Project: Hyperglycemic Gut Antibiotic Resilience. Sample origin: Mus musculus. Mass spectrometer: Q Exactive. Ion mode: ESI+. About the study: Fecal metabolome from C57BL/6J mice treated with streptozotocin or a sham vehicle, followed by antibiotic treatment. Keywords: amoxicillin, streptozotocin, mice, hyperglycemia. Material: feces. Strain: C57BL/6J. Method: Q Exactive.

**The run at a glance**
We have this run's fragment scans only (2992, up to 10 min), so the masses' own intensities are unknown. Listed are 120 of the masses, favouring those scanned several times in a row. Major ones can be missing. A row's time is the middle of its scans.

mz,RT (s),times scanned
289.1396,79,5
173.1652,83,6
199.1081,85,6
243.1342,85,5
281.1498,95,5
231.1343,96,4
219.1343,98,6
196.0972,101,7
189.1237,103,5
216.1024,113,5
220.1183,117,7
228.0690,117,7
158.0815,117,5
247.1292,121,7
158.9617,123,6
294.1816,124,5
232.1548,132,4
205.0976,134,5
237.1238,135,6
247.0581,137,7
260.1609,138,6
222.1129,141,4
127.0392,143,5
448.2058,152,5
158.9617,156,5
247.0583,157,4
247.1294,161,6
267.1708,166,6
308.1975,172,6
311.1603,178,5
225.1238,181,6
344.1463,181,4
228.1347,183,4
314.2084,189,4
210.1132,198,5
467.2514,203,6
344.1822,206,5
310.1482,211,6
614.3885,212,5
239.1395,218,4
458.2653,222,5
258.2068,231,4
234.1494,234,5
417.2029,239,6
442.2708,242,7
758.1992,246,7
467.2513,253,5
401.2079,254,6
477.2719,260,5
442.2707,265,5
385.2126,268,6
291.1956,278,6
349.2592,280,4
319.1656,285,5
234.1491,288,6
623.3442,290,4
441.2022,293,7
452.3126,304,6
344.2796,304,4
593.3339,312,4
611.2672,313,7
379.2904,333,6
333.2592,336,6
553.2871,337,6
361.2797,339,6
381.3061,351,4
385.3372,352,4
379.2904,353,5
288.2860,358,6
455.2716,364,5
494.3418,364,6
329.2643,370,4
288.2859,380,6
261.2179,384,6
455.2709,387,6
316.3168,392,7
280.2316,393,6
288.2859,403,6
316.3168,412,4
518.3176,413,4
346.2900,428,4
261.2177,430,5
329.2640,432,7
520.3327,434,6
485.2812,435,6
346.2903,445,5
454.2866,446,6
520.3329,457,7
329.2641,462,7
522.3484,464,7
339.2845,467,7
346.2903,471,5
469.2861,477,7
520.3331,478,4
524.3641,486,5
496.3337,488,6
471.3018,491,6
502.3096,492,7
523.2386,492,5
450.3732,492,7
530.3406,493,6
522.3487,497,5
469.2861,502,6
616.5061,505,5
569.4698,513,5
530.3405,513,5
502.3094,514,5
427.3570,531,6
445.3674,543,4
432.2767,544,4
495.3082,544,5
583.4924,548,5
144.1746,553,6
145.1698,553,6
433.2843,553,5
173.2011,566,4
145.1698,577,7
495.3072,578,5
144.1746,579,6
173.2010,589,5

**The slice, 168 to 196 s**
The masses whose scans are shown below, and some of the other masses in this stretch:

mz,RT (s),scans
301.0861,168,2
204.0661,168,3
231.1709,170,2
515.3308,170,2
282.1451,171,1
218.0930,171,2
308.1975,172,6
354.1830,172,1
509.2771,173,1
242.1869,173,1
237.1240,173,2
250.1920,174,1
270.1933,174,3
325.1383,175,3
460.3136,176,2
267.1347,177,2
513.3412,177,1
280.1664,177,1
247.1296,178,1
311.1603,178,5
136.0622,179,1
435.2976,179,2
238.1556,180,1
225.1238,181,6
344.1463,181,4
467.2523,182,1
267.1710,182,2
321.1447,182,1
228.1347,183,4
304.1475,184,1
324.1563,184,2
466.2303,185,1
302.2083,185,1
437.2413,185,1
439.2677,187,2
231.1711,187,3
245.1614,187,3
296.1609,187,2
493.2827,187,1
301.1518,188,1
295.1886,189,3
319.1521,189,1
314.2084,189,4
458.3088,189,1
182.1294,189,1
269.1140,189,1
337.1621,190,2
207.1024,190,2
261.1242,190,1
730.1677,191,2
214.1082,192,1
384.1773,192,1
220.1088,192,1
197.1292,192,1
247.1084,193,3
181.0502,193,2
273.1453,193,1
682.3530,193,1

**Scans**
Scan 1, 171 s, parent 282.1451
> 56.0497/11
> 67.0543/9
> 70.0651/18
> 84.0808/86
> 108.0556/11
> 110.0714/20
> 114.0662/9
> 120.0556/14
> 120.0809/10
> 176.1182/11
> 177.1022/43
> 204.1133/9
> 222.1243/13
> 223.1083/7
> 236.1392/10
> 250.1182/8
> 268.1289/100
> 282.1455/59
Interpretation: Best ion formula, uncertain: C13H20N3O4+.
Annotated peaks:
56.0497 = C3H6N+
67.0543 = C5H7+
70.0651 = C4H8N+
84.0808 = C5H10N+
108.0556 = C5H6N3+
110.0714 = C5H8N3+
114.0662 = C4H8N3O+
120.0556 = C6H6N3+
120.0809 = C8H10N+
176.1182 = C10H14N3+
177.1022 = C10H13N2O+
204.1133 = C11H14N3O+ (C2H6O3 lost)
222.1243 = C11H16N3O2+ (C2H4O2 lost)
223.1083 = C11H15N2O3+ (C2H5NO lost)
236.1392 = C12H18N3O2+ (CH2O2 lost)
250.1182 = C12H16N3O3+ (CH4O lost)
268.1289 = C12H18N3O4+ (CH2 lost)
282.1455 = C13H20N3O4+ precursor
Structure candidates for C13H19N3O4 [M+H]+, most likely first:
0.17 COC(=O)c1ccc(NCCCCC(N)C(=O)O)cn1 (in silico)
0.83 none of these

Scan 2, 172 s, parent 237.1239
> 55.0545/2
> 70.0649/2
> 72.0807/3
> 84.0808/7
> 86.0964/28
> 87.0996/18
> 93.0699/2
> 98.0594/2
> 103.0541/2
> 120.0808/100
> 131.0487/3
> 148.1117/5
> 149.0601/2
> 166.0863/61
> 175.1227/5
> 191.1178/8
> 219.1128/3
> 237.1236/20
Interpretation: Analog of Glycyl-L-phenylalanine (NCC(=O)NC(Cc1ccccc1)C(=O)O); mass difference +14.0157, +CH2. So [M+H]+ of C12H16N2O3. The scaffold is a hypothesis.
Annotated peaks:
55.0545 = C4H7+
70.0649 = C4H8N+
72.0807 = C4H10N+
84.0808 = C5H10N+
86.0964 = C5H12N+
93.0699 = C7H9+
103.0541 = C8H7+
120.0808 = C8H10N+
131.0487 = C9H7O+
149.0601 = C9H9O2+ (C3H8N2O lost)
166.0863 = C9H12NO2+ (C3H5NO lost)
191.1178 = C11H15N2O+ (CH2O2 lost)
219.1128 = C12H15N2O2+ (H2O lost)
237.1236 = C12H17N2O3+ precursor

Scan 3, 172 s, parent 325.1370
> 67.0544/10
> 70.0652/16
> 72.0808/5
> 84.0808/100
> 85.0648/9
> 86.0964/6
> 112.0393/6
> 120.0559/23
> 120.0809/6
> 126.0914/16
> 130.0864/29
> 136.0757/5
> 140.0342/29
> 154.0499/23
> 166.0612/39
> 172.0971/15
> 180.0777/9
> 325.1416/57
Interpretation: Small ions: 172.0971 C8H14NO3+, 154.0499 C7H8NO3+, 140.0342 C6H6NO3+, 136.0757 C8H10NO+, 130.0864 C6H12NO2+, 126.0914 C7H12NO+, 120.0809 C8H10N+, 112.0393 C5H6NO2+, 86.0964 C5H12N+, 85.0648 C5H9O+, 84.0808 C5H10N+, 72.0808 C4H10N+, 70.0652 C4H8N+, 67.0544 C5H7+. Often a marker: 84.0808 (lysine or pipecolate immonium), 70.0652 (proline immonium); isomers are possible.

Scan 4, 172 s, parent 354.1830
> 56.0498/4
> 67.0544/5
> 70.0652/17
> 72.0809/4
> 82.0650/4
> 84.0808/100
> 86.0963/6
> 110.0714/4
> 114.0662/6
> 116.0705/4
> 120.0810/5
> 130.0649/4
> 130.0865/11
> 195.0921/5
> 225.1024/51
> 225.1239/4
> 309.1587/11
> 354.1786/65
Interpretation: Small ions: 130.0865 C6H12NO2+, 120.0810 C8H10N+, 114.0662 C4H8N3O+, 86.0963 C5H12N+, 84.0808 C5H10N+, 70.0652 C4H8N+, 67.0544 C5H7+. Often a marker: 84.0808 (lysine or pipecolate immonium), 70.0652 (proline immonium); isomers are possible. Candidate ion formulas, none certain: C20H24N3O3+, score 0.10.

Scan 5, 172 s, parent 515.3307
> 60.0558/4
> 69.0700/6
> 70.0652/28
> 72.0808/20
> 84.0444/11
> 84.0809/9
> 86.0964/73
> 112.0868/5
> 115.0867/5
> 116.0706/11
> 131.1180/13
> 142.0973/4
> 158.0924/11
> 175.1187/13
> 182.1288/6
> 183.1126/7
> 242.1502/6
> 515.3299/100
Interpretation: Best ion formula, uncertain: C22H43N8O6+.
Annotated peaks:
69.0700 = C5H9+
70.0652 = C4H8N+
72.0808 = C4H10N+
84.0444 = C4H6NO+
84.0809 = C5H10N+
86.0964 = C5H12N+
112.0868 = C5H10N3+
115.0867 = C5H11N2O+
116.0706 = C5H10NO2+
131.1180 = C6H15N2O+
142.0973 = C6H12N3O+
158.0924 = C6H12N3O2+
175.1187 = C6H15N4O2+
182.1288 = C9H16N3O+
183.1126 = C9H15N2O2+
242.1502 = C11H20N3O3+
515.3299 = C22H43N8O6+ precursor

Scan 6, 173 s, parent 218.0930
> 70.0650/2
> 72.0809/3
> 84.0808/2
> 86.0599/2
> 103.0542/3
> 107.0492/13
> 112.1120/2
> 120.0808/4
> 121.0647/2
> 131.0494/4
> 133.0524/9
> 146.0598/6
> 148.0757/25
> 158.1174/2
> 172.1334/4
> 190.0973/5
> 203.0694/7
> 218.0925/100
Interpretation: [M+H]+ of C11H11N3O2; best candidate, uncertain: CN1C(=N)NC(=O)C1=Cc1ccc(O)cc1. Likely class: Carboxylic acids and derivatives.
Annotated peaks:
70.0650 = C4H8N+
86.0599 = C4H8NO+
103.0542 = C8H7+
107.0492 = C7H7O+
120.0808 = C8H10N+ (C3H2N2O2 lost)
121.0647 = C8H9O+ (C3H3N3O lost)
131.0494 = C9H7O+ (C2H5N3O lost)
133.0524 = C8H7NO+•
146.0598 = C9H8NO+ (C2H4N2O lost)
148.0757 = C9H10NO+ (C2H2N2O lost)
190.0973 = C10H12N3O+ (CO lost)
203.0694 = C10H9N3O2+•
218.0925 = C11H12N3O2+ precursor
Structure candidates for C11H11N3O2 [M+H]+, most likely first:
0.64 CN1C(=N)NC(=O)C1=Cc1ccc(O)cc1
0.36 none of these

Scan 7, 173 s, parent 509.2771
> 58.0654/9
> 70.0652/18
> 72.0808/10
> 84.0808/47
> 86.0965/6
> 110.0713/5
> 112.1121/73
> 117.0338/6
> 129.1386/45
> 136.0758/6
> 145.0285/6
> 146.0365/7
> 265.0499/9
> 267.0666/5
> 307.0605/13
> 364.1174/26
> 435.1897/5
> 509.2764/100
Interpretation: Best ion formula, uncertain: C28H37N4O5+.
Annotated peaks:
58.0654 = C3H8N+
70.0652 = C4H8N+
72.0808 = C4H10N+
84.0808 = C5H10N+
86.0965 = C5H12N+
110.0713 = C5H8N3+
112.1121 = C7H14N+
117.0338 = C8H5O+
129.1386 = C7H17N2+
136.0758 = C8H10NO+
145.0285 = C9H5O2+
307.0605 = C18H11O5+
364.1174 = C21H18NO5+
435.1897 = C25H27N2O5+ (C3H10N2 lost)
509.2764 = C28H37N4O5+ precursor

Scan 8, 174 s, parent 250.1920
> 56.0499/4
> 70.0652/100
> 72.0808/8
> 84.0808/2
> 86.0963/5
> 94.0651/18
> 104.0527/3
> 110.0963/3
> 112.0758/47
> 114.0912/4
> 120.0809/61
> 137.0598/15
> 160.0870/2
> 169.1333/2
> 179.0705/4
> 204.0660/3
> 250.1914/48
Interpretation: Ion C14H24N3O+, likely [M+H]+ of C14H23N3O; structure open.
Annotated peaks:
70.0652 = C4H8N+
72.0808 = C4H10N+
86.0963 = C5H12N+
94.0651 = C6H8N+
112.0758 = C6H10NO+
114.0912 = C6H12NO+
120.0809 = C8H10N+
250.1914 = C14H24N3O+ precursor

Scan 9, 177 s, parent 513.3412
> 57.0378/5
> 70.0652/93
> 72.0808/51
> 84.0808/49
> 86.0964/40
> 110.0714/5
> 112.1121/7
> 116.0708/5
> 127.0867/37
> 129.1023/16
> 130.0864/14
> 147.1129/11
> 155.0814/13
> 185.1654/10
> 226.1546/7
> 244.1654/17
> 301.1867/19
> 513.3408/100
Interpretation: Ion C24H45N6O6+, likely [M+H]+ of C24H44N6O6; structure open.
Annotated peaks:
70.0652 = C4H8N+
72.0808 = C4H10N+
84.0808 = C5H10N+
86.0964 = C5H12N+
110.0714 = C5H8N3+
112.1121 = C7H14N+
116.0708 = C5H10NO2+
127.0867 = C6H11N2O+
129.1023 = C6H13N2O+
130.0864 = C6H12NO2+
147.1129 = C6H15N2O2+
155.0814 = C7H11N2O2+
185.1654 = C10H21N2O+
226.1546 = C11H20N3O2+
244.1654 = C11H22N3O3+
301.1867 = C13H25N4O4+
513.3408 = C24H45N6O6+ precursor

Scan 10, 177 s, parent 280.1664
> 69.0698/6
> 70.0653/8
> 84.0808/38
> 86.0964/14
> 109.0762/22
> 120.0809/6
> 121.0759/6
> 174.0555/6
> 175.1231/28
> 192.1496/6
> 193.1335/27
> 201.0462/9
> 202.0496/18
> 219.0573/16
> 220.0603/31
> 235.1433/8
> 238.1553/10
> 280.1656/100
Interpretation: Neutral losses: C2H2O to 238.1553. Small ions: 121.0759 C7H9N2+, 120.0809 C8H10N+, 109.0762 C6H9N2+, 86.0964 C5H12N+, 84.0808 C5H10N+, 70.0653 C4H8N+, 69.0698 C5H9+. Often a marker: 86.0964 (leucine or isoleucine immonium), 84.0808 (lysine or pipecolate immonium), 70.0653 (proline immonium); isomers are possible.

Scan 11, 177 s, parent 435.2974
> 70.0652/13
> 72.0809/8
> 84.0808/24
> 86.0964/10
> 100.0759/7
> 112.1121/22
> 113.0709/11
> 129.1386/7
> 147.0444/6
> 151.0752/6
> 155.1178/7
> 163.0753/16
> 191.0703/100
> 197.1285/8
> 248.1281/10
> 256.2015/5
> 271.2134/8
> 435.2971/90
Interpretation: Level 4: C23H38N4O4 | [M+H]+.
Annotated peaks:
70.0652 = C4H8N+
72.0809 = C4H10N+
84.0808 = C5H10N+
86.0964 = C5H12N+
100.0759 = C5H10NO+
112.1121 = C7H14N+
113.0709 = C5H9N2O+
129.1386 = C7H17N2+
147.0444 = C9H7O2+
151.0752 = C9H11O2+
155.1178 = C8H15N2O+
163.0753 = C10H11O2+
191.0703 = C11H11O3+
197.1285 = C10H17N2O2+
248.1281 = C14H18NO3+
256.2015 = C13H26N3O2+
271.2134 = C13H27N4O2+
435.2971 = C23H39N4O4+ precursor

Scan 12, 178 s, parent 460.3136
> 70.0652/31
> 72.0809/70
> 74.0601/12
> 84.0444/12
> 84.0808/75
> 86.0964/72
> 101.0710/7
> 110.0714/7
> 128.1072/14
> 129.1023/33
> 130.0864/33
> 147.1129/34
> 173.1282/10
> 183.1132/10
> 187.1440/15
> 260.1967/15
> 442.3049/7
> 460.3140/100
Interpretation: Ion C21H42N5O6+, likely [M+H]+ of C21H41N5O6; structure open. Likely class: Polypeptides.
Annotated peaks:
70.0652 = C4H8N+
72.0809 = C4H10N+
74.0601 = C3H8NO+
84.0444 = C4H6NO+
84.0808 = C5H10N+
86.0964 = C5H12N+
101.0710 = C4H9N2O+
110.0714 = C5H8N3+
128.1072 = C7H14NO+
129.1023 = C6H13N2O+
130.0864 = C6H12NO2+
147.1129 = C6H15N2O2+
173.1282 = C8H17N2O2+
183.1132 = C9H15N2O2+
187.1440 = C9H19N2O2+
260.1967 = C12H26N3O3+
460.3140 = C21H42N5O6+ precursor

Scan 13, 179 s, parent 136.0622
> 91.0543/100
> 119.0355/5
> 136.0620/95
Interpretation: Composition C5H6N5+; not identified further.

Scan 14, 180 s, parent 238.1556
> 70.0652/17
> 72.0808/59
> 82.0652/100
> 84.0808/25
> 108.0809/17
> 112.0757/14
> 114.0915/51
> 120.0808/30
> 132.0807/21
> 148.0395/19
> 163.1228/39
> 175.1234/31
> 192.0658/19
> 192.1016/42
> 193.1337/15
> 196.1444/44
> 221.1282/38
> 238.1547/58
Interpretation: Composition C12H20N3O2+; not identified further.
Annotated peaks:
70.0652 = C4H8N+
72.0808 = C4H10N+
82.0652 = C5H8N+
84.0808 = C5H10N+
108.0809 = C7H10N+
112.0757 = C6H10NO+
114.0915 = C6H12NO+
120.0808 = C8H10N+
132.0807 = C9H10N+
163.1228 = C10H15N2+ (C2H5NO2 lost)
175.1234 = C11H15N2+ (CH5NO2 lost)
192.1016 = C11H14NO2+ (CH6N2 lost)
193.1337 = C11H17N2O+ (CH3NO lost)
196.1444 = C10H18N3O+ (C2H2O lost)
221.1282 = C12H17N2O2+ (NH3 lost)
238.1547 = C12H20N3O2+ precursor

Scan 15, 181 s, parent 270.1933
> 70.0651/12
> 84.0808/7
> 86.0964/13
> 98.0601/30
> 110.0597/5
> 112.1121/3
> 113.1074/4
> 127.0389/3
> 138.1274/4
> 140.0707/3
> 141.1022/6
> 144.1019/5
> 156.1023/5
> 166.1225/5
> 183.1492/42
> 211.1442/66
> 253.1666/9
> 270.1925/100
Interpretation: Ion C12H24N5O2+, likely [M+H]+ of C12H23N5O2; structure open.
Annotated peaks:
70.0651 = C4H8N+
84.0808 = C5H10N+
86.0964 = C5H12N+
98.0601 = C5H8NO+
110.0597 = C6H8NO+
112.1121 = C7H14N+
113.1074 = C6H13N2+
138.1274 = C9H16N+
140.0707 = C7H10NO2+
141.1022 = C7H13N2O+
144.1019 = C7H14NO2+
156.1023 = C8H14NO2+
166.1225 = C10H16NO+
183.1492 = C10H19N2O+ (C2H5N3O lost)
211.1442 = C11H19N2O2+ (CH5N3 lost)
253.1666 = C12H21N4O2+ (NH3 lost)
270.1925 = C12H24N5O2+ precursor
Structure candidates for C12H23N5O2 [M+H]+, most likely first:
0.44 cyclo(L-Leu-Arg), CC(C)CC1NC(=O)C(CCCNC(=N)N)NC1=O
0.07 CCC(C)C1NC(=O)C(CCCNC(=N)N)NC1=O (in silico)
0.49 none of these

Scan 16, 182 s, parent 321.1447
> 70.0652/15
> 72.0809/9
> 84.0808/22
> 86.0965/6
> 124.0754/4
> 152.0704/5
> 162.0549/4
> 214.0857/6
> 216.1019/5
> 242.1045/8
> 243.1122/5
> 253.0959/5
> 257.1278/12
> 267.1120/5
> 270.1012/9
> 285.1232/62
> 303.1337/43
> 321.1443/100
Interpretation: Best ion formula, uncertain: C16H21N2O5+. The call may need more than this one scan.
Annotated peaks:
70.0652 = C4H8N+
72.0809 = C4H10N+
84.0808 = C5H10N+
86.0965 = C5H12N+
124.0754 = C7H10NO+
152.0704 = C8H10NO2+
162.0549 = C9H8NO2+
214.0857 = C13H12NO2+
216.1019 = C13H14NO2+
242.1045 = C14H14N2O2+•
243.1122 = C14H15N2O2+ (C2H6O3 lost)
253.0959 = C15H13N2O2+
257.1278 = C15H17N2O2+ (CH2O2 + H2O lost)
267.1120 = C16H15N2O2+ (3 H2O lost)
270.1012 = C15H14N2O3+•
285.1232 = C16H17N2O3+ (2 H2O lost)
303.1337 = C16H19N2O4+ (H2O lost)
321.1443 = C16H21N2O5+ precursor

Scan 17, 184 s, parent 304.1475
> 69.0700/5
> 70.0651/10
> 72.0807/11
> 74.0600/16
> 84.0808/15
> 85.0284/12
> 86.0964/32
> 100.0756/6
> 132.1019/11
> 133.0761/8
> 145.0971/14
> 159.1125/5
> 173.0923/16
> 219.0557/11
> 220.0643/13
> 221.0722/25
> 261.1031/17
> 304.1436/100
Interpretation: Small ions: 145.0971 C6H13N2O2+, 133.0761 C8H9N2+, 132.1019 C6H14NO2+, 100.0756 C5H10NO+, 86.0964 C5H12N+, 85.0284 C4H5O2+, 84.0808 C5H10N+, 74.0600 C3H8NO+, 72.0807 C4H10N+, 70.0651 C4H8N+, 69.0700 C5H9+. Often a marker: 86.0964 (leucine or isoleucine immonium), 84.0808 (lysine or pipecolate immonium), 70.0651 (proline immonium); isomers are possible. Candidate ion formulas, none certain: C16H19FN3O2+, score 0.08.

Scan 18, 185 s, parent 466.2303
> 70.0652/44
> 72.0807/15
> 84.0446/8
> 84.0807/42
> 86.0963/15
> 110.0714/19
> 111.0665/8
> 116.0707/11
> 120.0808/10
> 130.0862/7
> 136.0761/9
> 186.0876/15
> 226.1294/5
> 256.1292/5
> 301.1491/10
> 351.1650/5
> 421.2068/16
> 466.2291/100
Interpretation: Neutral losses: CH3NO to 421.2068. Small ions: 136.0761 C8H10NO+, 130.0862 C6H12NO2+, 120.0808 C8H10N+, 116.0707 C5H10NO2+, 111.0665 C4H7N4+, 86.0963 C5H12N+, 84.0807 C5H10N+, 84.0446 C4H6NO+, 72.0807 C4H10N+, 70.0652 C4H8N+. Often a marker: 136.0761 (tyrosine immonium), 120.0808 (phenylalanine immonium), 86.0963 (leucine or isoleucine immonium); isomers are possible. Candidate ion formulas, none certain: C21H32N5O7+, score 0.17.

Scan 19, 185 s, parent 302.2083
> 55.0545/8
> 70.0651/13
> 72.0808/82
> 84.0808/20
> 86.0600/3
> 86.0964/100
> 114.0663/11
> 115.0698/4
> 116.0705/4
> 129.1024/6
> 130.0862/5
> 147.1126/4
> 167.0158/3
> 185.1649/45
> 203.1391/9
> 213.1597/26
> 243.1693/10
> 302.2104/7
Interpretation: Tentatively Ile-Val-Ala, CCC(C)C(N)C(=O)NC(C(=O)NC(C)C(=O)O)C(C)C or a related isomer (C14H27N3O4, [M+H]+).
Annotated peaks:
55.0545 = C4H7+
70.0651 = C4H8N+
72.0808 = C4H10N+
84.0808 = C5H10N+
86.0964 = C5H12N+
114.0663 = C4H8N3O+
129.1024 = C6H13N2O+
130.0862 = C6H12NO2+
185.1649 = C10H21N2O+
203.1391 = C9H19N2O3+ (C5H9NO lost)
213.1597 = C11H21N2O2+ (C3H7NO2 lost)
243.1693 = C12H23N2O3+ (C2H5NO lost)
302.2104 = C14H28N3O4+ precursor
Structure candidates for C14H27N3O4 [M+H]+, most likely first:
0.24 Ile-Val-Ala, CCC(C)C(N)C(=O)NC(C(=O)NC(C)C(=O)O)C(C)C
0.04 Val-Ile-Ala, CCC(C)C(NC(=O)C(N)C(C)C)C(=O)NC(C)C(=O)O
0.03 Leu-Val-Ala, CC(C)CC(N)C(=O)NC(C(=O)NC(C)C(=O)O)C(C)C
0.69 none of these

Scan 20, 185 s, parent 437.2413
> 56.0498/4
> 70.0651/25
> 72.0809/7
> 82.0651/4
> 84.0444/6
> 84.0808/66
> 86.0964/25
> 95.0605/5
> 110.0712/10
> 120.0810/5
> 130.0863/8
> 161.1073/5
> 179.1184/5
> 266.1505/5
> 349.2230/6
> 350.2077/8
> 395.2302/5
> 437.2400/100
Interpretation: Small ions: 161.1073 C10H13N2+, 130.0863 C6H12NO2+, 120.0810 C8H10N+, 110.0712 C5H8N3+, 95.0605 C5H7N2+, 86.0964 C5H12N+, 84.0808 C5H10N+, 84.0444 C4H6NO+, 82.0651 C5H8N+, 72.0809 C4H10N+, 70.0651 C4H8N+, 56.0498 C3H6N+. Often a marker: 86.0964 (leucine or isoleucine immonium), 84.0808 (lysine or pipecolate immonium), 70.0651 (proline immonium); isomers are possible. Candidate ion formulas, none certain: C21H33N4O6+, score 0.14.

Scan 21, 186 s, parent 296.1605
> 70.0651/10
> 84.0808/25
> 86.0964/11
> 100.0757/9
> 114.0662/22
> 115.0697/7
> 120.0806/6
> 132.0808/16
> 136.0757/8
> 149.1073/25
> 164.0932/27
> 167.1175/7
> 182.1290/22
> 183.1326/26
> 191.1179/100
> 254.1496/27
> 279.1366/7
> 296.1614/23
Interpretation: Best ion formula, uncertain: C14H22N3O4+. The call may need more than this one scan.
Annotated peaks:
70.0651 = C4H8N+
84.0808 = C5H10N+
86.0964 = C5H12N+
100.0757 = C5H10NO+
114.0662 = C4H8N3O+
120.0806 = C8H10N+
132.0808 = C9H10N+
136.0757 = C8H10NO+
149.1073 = C9H13N2+
167.1175 = C9H15N2O+
182.1290 = C9H16N3O+
191.1179 = C11H15N2O+
254.1496 = C12H20N3O3+ (C2H2O lost)
296.1614 = C14H22N3O4+ precursor

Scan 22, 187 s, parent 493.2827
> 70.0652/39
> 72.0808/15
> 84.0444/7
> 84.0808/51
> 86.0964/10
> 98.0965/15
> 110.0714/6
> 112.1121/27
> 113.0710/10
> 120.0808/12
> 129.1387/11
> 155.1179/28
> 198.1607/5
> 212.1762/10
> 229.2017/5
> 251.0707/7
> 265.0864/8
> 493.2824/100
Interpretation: Tentatively O=C1CC2NCCCNCCCCN(CCCN1)C(=O)C1c3c(cccc32)OC1c1ccc(O)cc1 or a related isomer (C28H36N4O4, [M+H]+).
Annotated peaks:
70.0652 = C4H8N+
72.0808 = C4H10N+
84.0444 = C4H6NO+
84.0808 = C5H10N+
86.0964 = C5H12N+
98.0965 = C6H12N+
110.0714 = C5H8N3+
112.1121 = C7H14N+
113.0710 = C5H9N2O+
120.0808 = C8H10N+
129.1387 = C7H17N2+
155.1179 = C8H15N2O+
198.1607 = C10H20N3O+
212.1762 = C11H22N3O+
229.2017 = C11H25N4O+
251.0707 = C16H11O3+
265.0864 = C17H13O3+
493.2824 = C28H37N4O4+ precursor

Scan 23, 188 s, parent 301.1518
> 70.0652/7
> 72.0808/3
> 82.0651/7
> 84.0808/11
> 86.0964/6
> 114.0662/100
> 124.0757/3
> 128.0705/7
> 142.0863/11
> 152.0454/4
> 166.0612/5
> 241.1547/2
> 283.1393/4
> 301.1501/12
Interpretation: Ion C12H21N4O5+, likely [M+H]+ of C12H20N4O5; structure open. This scan alone may not settle the call.
Annotated peaks:
70.0652 = C4H8N+
82.0651 = C5H8N+
84.0808 = C5H10N+
86.0964 = C5H12N+
114.0662 = C4H8N3O+
128.0705 = C6H10NO2+
142.0863 = C7H12NO2+
166.0612 = C7H8N3O2+
301.1501 = C12H21N4O5+ precursor

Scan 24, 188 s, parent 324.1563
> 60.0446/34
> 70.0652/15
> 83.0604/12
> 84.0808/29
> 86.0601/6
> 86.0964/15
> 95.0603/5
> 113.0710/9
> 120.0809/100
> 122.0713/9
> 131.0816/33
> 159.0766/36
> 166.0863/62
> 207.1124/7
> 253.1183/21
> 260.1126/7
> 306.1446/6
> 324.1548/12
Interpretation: [M+H]+ of C15H21N3O5; probably Ala-Ser-Phe, CC(N)C(=O)NC(CO)C(=O)NC(Cc1ccccc1)C(=O)O or a near isomer. Likely class: Polypeptides.
Annotated peaks:
60.0446 = C2H6NO+
70.0652 = C4H8N+
83.0604 = C4H7N2+
84.0808 = C5H10N+
86.0601 = C4H8NO+
86.0964 = C5H12N+
95.0603 = C5H7N2+
113.0710 = C5H9N2O+
120.0809 = C8H10N+
122.0713 = C6H8N3+
131.0816 = C5H11N2O2+
159.0766 = C6H11N2O3+
166.0863 = C9H12NO2+
207.1124 = C11H15N2O2+
253.1183 = C12H17N2O4+ (C3H5NO lost)
306.1446 = C15H20N3O4+ (H2O lost)
324.1548 = C15H22N3O5+ precursor

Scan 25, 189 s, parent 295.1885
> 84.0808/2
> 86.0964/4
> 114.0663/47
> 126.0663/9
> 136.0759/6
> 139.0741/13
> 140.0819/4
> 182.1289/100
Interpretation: Small ions: 126.0663 C5H8N3O+. Candidate ion formulas, none certain: C13H23N6O2+, score 0.22.

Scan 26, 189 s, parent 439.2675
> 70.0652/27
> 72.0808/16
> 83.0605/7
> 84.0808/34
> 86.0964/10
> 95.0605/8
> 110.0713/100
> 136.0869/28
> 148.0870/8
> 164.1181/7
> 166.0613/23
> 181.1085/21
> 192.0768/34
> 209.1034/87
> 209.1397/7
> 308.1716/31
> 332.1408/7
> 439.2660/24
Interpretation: Ion C20H35N6O5+, likely [M+H]+ of C20H34N6O5; structure open.
Annotated peaks:
70.0652 = C4H8N+
72.0808 = C4H10N+
83.0605 = C4H7N2+
84.0808 = C5H10N+
86.0964 = C5H12N+
95.0605 = C5H7N2+
110.0713 = C5H8N3+
136.0869 = C7H10N3+
148.0870 = C8H10N3+
164.1181 = C9H14N3+
166.0613 = C7H8N3O2+
181.1085 = C8H13N4O+
192.0768 = C9H10N3O2+
209.1034 = C9H13N4O2+
209.1397 = C10H17N4O+
308.1716 = C14H22N5O3+
439.2660 = C20H35N6O5+ precursor
Structure candidates for C20H34N6O5 [M+H]+, most likely first:
0.05 CCC(C)C(NC(=O)C(NC(=O)C(Cc1cnc[nH]1)NC(=O)C(C)N)C(C)C)C(=O)O (in silico)
0.05 CC(C)CC(NC(=O)C(NC(=O)C(Cc1cnc[nH]1)NC(=O)C(C)N)C(C)C)C(=O)O (in silico)
0.90 none of these

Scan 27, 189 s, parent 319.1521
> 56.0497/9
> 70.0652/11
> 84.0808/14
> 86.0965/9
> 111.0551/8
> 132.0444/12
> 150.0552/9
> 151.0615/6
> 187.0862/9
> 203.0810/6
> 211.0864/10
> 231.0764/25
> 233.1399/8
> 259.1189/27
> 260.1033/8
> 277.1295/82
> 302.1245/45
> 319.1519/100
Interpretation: Best formula C14H18N6O3 as [M+H]+; not identified further.
Annotated peaks:
56.0497 = C3H6N+
70.0652 = C4H8N+
84.0808 = C5H10N+
86.0965 = C5H12N+
111.0551 = C5H7N2O+
132.0444 = C8H6NO+
150.0552 = C8H8NO2+
151.0615 = C6H7N4O+
187.0862 = C11H11N2O+
203.0810 = C11H11N2O2+
231.0764 = C12H11N2O3+ (C2H8N4 lost)
233.1399 = C12H17N4O+ (C2H2N2O2 lost)
259.1189 = C13H15N4O2+ (CH4N2O lost)
260.1033 = C13H14N3O3+ (CH5N3 lost)
277.1295 = C13H17N4O3+ (CH2N2 lost)
302.1245 = C14H16N5O3+ (NH3 lost)
319.1519 = C14H19N6O3+ precursor

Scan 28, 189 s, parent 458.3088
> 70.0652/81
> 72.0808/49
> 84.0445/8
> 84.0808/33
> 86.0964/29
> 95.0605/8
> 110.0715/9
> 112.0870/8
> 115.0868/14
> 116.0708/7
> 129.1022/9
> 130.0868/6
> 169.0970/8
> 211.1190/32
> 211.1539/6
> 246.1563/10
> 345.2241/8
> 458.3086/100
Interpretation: Ion C20H40N7O5+, likely [M+H]+ of C20H39N7O5; structure open.
Annotated peaks:
70.0652 = C4H8N+
72.0808 = C4H10N+
84.0445 = C4H6NO+
84.0808 = C5H10N+
86.0964 = C5H12N+
95.0605 = C5H7N2+
110.0715 = C5H8N3+
112.0870 = C5H10N3+
115.0868 = C5H11N2O+
116.0708 = C5H10NO2+
129.1022 = C6H13N2O+
130.0868 = C6H12NO2+
169.0970 = C8H13N2O2+
211.1190 = C9H15N4O2+
246.1563 = C9H20N5O3+
345.2241 = C14H29N6O4+
458.3086 = C20H40N7O5+ precursor

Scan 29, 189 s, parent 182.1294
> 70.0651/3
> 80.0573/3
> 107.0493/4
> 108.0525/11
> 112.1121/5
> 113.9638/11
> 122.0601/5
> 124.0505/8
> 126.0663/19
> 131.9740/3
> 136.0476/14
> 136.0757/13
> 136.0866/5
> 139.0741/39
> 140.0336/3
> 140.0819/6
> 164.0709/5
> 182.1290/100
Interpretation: Ion C9H16N3O+, likely [M+H]+ of C9H15N3O; structure open.
Annotated peaks:
70.0651 = C4H8N+
107.0493 = C7H7O+ (C2H9N3 lost)
112.1121 = C7H14N+ (C2H2N2O lost)
122.0601 = C7H8NO+ (C2H8N2 lost)
124.0505 = C5H6N3O+ (C4H10 lost)
126.0663 = C5H8N3O+ (C4H8 lost)
136.0757 = C8H10NO+ (CH6N2 lost)
136.0866 = C7H10N3+ (C2H6O lost)
139.0741 = C6H9N3O+•
140.0819 = C6H10N3O+ (C3H6 lost)
182.1290 = C9H16N3O+ precursor

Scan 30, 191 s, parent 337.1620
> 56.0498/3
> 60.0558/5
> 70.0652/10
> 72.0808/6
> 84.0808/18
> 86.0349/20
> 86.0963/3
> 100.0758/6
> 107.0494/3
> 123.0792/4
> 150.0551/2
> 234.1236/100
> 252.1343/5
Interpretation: Small ions: 100.0758 C5H10NO+, 84.0808 C5H10N+, 72.0808 C4H10N+, 70.0652 C4H8N+. Often a marker: 84.0808 (lysine or pipecolate immonium); isomers are possible.

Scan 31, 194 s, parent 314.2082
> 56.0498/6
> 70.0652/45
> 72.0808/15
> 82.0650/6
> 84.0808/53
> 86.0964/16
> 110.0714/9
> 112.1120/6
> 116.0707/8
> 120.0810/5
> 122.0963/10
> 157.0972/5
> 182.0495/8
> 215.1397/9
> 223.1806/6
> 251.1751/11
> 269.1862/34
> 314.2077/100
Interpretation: Best ion formula, uncertain: C15H28N3O4+. The call may need more than this one scan.
Annotated peaks:
56.0498 = C3H6N+
70.0652 = C4H8N+
72.0808 = C4H10N+
82.0650 = C5H8N+
84.0808 = C5H10N+
86.0964 = C5H12N+
110.0714 = C5H8N3+
112.1120 = C7H14N+
116.0707 = C5H10NO2+
120.0810 = C8H10N+
122.0963 = C8H12N+
157.0972 = C7H13N2O2+
215.1397 = C10H19N2O3+ (C5H9NO lost)
223.1806 = C13H23N2O+ (C2H5NO3 lost)
251.1751 = C14H23N2O2+ (CH5NO2 lost)
269.1862 = C14H25N2O3+ (CH3NO lost)
314.2077 = C15H28N3O4+ precursor
Structure candidates for C15H27N3O4 [M+H]+, most likely first:
0.32 Val-Val-Pro, CC(C)C(N)C(=O)NC(C(=O)N1CCCC1C(=O)O)C(C)C
0.68 none of these

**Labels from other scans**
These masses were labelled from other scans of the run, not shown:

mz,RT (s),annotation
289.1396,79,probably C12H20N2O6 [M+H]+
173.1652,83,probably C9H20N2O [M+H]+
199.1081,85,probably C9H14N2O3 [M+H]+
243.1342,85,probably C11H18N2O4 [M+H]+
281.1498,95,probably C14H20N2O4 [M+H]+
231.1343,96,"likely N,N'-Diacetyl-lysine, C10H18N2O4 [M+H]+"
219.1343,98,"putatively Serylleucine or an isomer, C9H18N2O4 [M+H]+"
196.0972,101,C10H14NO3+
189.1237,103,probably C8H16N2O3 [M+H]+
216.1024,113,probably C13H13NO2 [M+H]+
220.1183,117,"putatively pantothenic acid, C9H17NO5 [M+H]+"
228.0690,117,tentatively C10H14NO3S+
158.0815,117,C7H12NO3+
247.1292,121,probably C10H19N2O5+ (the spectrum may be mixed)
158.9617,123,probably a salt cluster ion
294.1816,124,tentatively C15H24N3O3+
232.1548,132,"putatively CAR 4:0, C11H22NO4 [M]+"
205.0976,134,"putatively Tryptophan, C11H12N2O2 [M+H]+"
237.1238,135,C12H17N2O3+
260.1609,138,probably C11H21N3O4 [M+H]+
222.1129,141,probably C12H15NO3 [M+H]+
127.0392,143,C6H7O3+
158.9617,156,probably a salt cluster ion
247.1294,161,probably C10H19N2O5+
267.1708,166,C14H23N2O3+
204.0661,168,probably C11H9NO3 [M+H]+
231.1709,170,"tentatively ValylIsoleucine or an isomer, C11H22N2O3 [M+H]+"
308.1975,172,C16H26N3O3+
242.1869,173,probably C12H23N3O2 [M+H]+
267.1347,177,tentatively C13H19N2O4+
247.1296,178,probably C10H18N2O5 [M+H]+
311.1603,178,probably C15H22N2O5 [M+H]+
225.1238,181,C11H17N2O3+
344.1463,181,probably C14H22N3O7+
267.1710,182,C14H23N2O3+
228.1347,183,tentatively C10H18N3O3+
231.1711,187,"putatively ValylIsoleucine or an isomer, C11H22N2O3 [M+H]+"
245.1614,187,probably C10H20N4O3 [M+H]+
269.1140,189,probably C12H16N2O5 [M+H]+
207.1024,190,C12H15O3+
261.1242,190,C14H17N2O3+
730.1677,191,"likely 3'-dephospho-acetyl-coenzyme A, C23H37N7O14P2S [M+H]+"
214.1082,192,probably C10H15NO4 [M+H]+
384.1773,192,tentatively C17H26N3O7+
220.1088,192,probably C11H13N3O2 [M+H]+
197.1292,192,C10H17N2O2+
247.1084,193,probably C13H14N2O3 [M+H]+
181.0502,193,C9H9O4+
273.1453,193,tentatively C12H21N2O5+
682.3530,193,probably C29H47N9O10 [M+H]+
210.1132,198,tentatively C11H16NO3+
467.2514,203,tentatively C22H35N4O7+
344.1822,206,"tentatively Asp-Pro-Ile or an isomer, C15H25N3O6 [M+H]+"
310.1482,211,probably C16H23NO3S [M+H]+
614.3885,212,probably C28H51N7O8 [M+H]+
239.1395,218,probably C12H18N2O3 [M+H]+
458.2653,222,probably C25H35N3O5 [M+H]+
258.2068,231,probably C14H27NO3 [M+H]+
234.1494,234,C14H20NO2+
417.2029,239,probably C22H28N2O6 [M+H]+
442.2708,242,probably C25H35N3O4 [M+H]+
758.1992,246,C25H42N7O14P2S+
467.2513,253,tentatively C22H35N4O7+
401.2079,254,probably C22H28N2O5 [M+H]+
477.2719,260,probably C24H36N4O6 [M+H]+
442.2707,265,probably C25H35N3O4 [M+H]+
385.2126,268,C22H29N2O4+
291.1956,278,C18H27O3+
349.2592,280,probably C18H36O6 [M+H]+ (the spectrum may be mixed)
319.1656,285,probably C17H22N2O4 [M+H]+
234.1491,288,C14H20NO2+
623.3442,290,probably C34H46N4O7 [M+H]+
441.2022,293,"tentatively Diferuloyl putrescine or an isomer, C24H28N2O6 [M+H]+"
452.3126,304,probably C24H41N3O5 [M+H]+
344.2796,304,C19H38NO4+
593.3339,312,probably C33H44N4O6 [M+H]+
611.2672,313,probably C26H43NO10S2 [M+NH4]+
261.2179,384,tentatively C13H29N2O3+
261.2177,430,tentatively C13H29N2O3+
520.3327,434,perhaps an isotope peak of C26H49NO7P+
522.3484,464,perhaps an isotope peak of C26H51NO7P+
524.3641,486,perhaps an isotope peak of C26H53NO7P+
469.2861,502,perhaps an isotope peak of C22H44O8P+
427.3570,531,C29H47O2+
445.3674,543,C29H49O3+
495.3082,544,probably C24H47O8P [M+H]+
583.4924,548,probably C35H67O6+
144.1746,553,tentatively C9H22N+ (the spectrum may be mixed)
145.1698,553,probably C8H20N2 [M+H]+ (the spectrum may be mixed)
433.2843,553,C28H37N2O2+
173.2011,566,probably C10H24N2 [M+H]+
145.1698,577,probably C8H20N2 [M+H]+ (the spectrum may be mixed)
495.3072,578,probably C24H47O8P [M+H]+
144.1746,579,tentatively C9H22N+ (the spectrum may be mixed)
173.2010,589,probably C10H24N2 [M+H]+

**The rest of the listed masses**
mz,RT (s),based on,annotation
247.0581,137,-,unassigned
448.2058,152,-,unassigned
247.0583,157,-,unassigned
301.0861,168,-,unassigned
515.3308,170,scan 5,tentatively C22H43N8O6+
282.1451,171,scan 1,tentatively C13H20N3O4+
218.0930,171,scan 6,"tentatively CN1C(=N)NC(=O)C1=Cc1ccc(O)cc1, C11H11N3O2 [M+H]+"
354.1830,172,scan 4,unassigned
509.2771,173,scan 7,tentatively C28H37N4O5+
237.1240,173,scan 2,probably C12H16N2O3 [M+H]+
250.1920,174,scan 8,probably C14H23N3O [M+H]+
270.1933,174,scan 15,probably C12H23N5O2 [M+H]+
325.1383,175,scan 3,unassigned
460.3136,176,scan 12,probably C21H41N5O6 [M+H]+
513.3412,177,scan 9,probably C24H44N6O6 [M+H]+
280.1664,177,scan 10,unassigned
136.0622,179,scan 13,probably C5H6N5+
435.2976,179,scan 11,probably C23H38N4O4 [M+H]+
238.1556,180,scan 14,C12H20N3O2+
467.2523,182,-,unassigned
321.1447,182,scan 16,tentatively C16H21N2O5+
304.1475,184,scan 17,unassigned
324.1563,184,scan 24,"likely Ala-Ser-Phe or an isomer, C15H21N3O5 [M+H]+"
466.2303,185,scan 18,unassigned
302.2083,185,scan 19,"tentatively Ile-Val-Ala or an isomer, C14H27N3O4 [M+H]+"
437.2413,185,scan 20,unassigned
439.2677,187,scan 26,probably C20H34N6O5 [M+H]+
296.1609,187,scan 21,tentatively C14H22N3O4+
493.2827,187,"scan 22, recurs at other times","tentatively O=C1CC2NCCCNCCCCN(CCCN1)C(=O)C1c3c(cccc32)OC1c1ccc(O)cc1 or an isomer, C28H36N4O4 [M+H]+ (perhaps background, or a peak's tail)"
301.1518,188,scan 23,probably C12H20N4O5 [M+H]+
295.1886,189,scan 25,unassigned
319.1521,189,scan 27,probably C14H18N6O3 [M+H]+
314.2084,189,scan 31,tentatively C15H28N3O4+
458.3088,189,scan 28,probably C20H39N7O5 [M+H]+
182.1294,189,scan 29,probably C9H15N3O [M+H]+
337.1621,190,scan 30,unassigned
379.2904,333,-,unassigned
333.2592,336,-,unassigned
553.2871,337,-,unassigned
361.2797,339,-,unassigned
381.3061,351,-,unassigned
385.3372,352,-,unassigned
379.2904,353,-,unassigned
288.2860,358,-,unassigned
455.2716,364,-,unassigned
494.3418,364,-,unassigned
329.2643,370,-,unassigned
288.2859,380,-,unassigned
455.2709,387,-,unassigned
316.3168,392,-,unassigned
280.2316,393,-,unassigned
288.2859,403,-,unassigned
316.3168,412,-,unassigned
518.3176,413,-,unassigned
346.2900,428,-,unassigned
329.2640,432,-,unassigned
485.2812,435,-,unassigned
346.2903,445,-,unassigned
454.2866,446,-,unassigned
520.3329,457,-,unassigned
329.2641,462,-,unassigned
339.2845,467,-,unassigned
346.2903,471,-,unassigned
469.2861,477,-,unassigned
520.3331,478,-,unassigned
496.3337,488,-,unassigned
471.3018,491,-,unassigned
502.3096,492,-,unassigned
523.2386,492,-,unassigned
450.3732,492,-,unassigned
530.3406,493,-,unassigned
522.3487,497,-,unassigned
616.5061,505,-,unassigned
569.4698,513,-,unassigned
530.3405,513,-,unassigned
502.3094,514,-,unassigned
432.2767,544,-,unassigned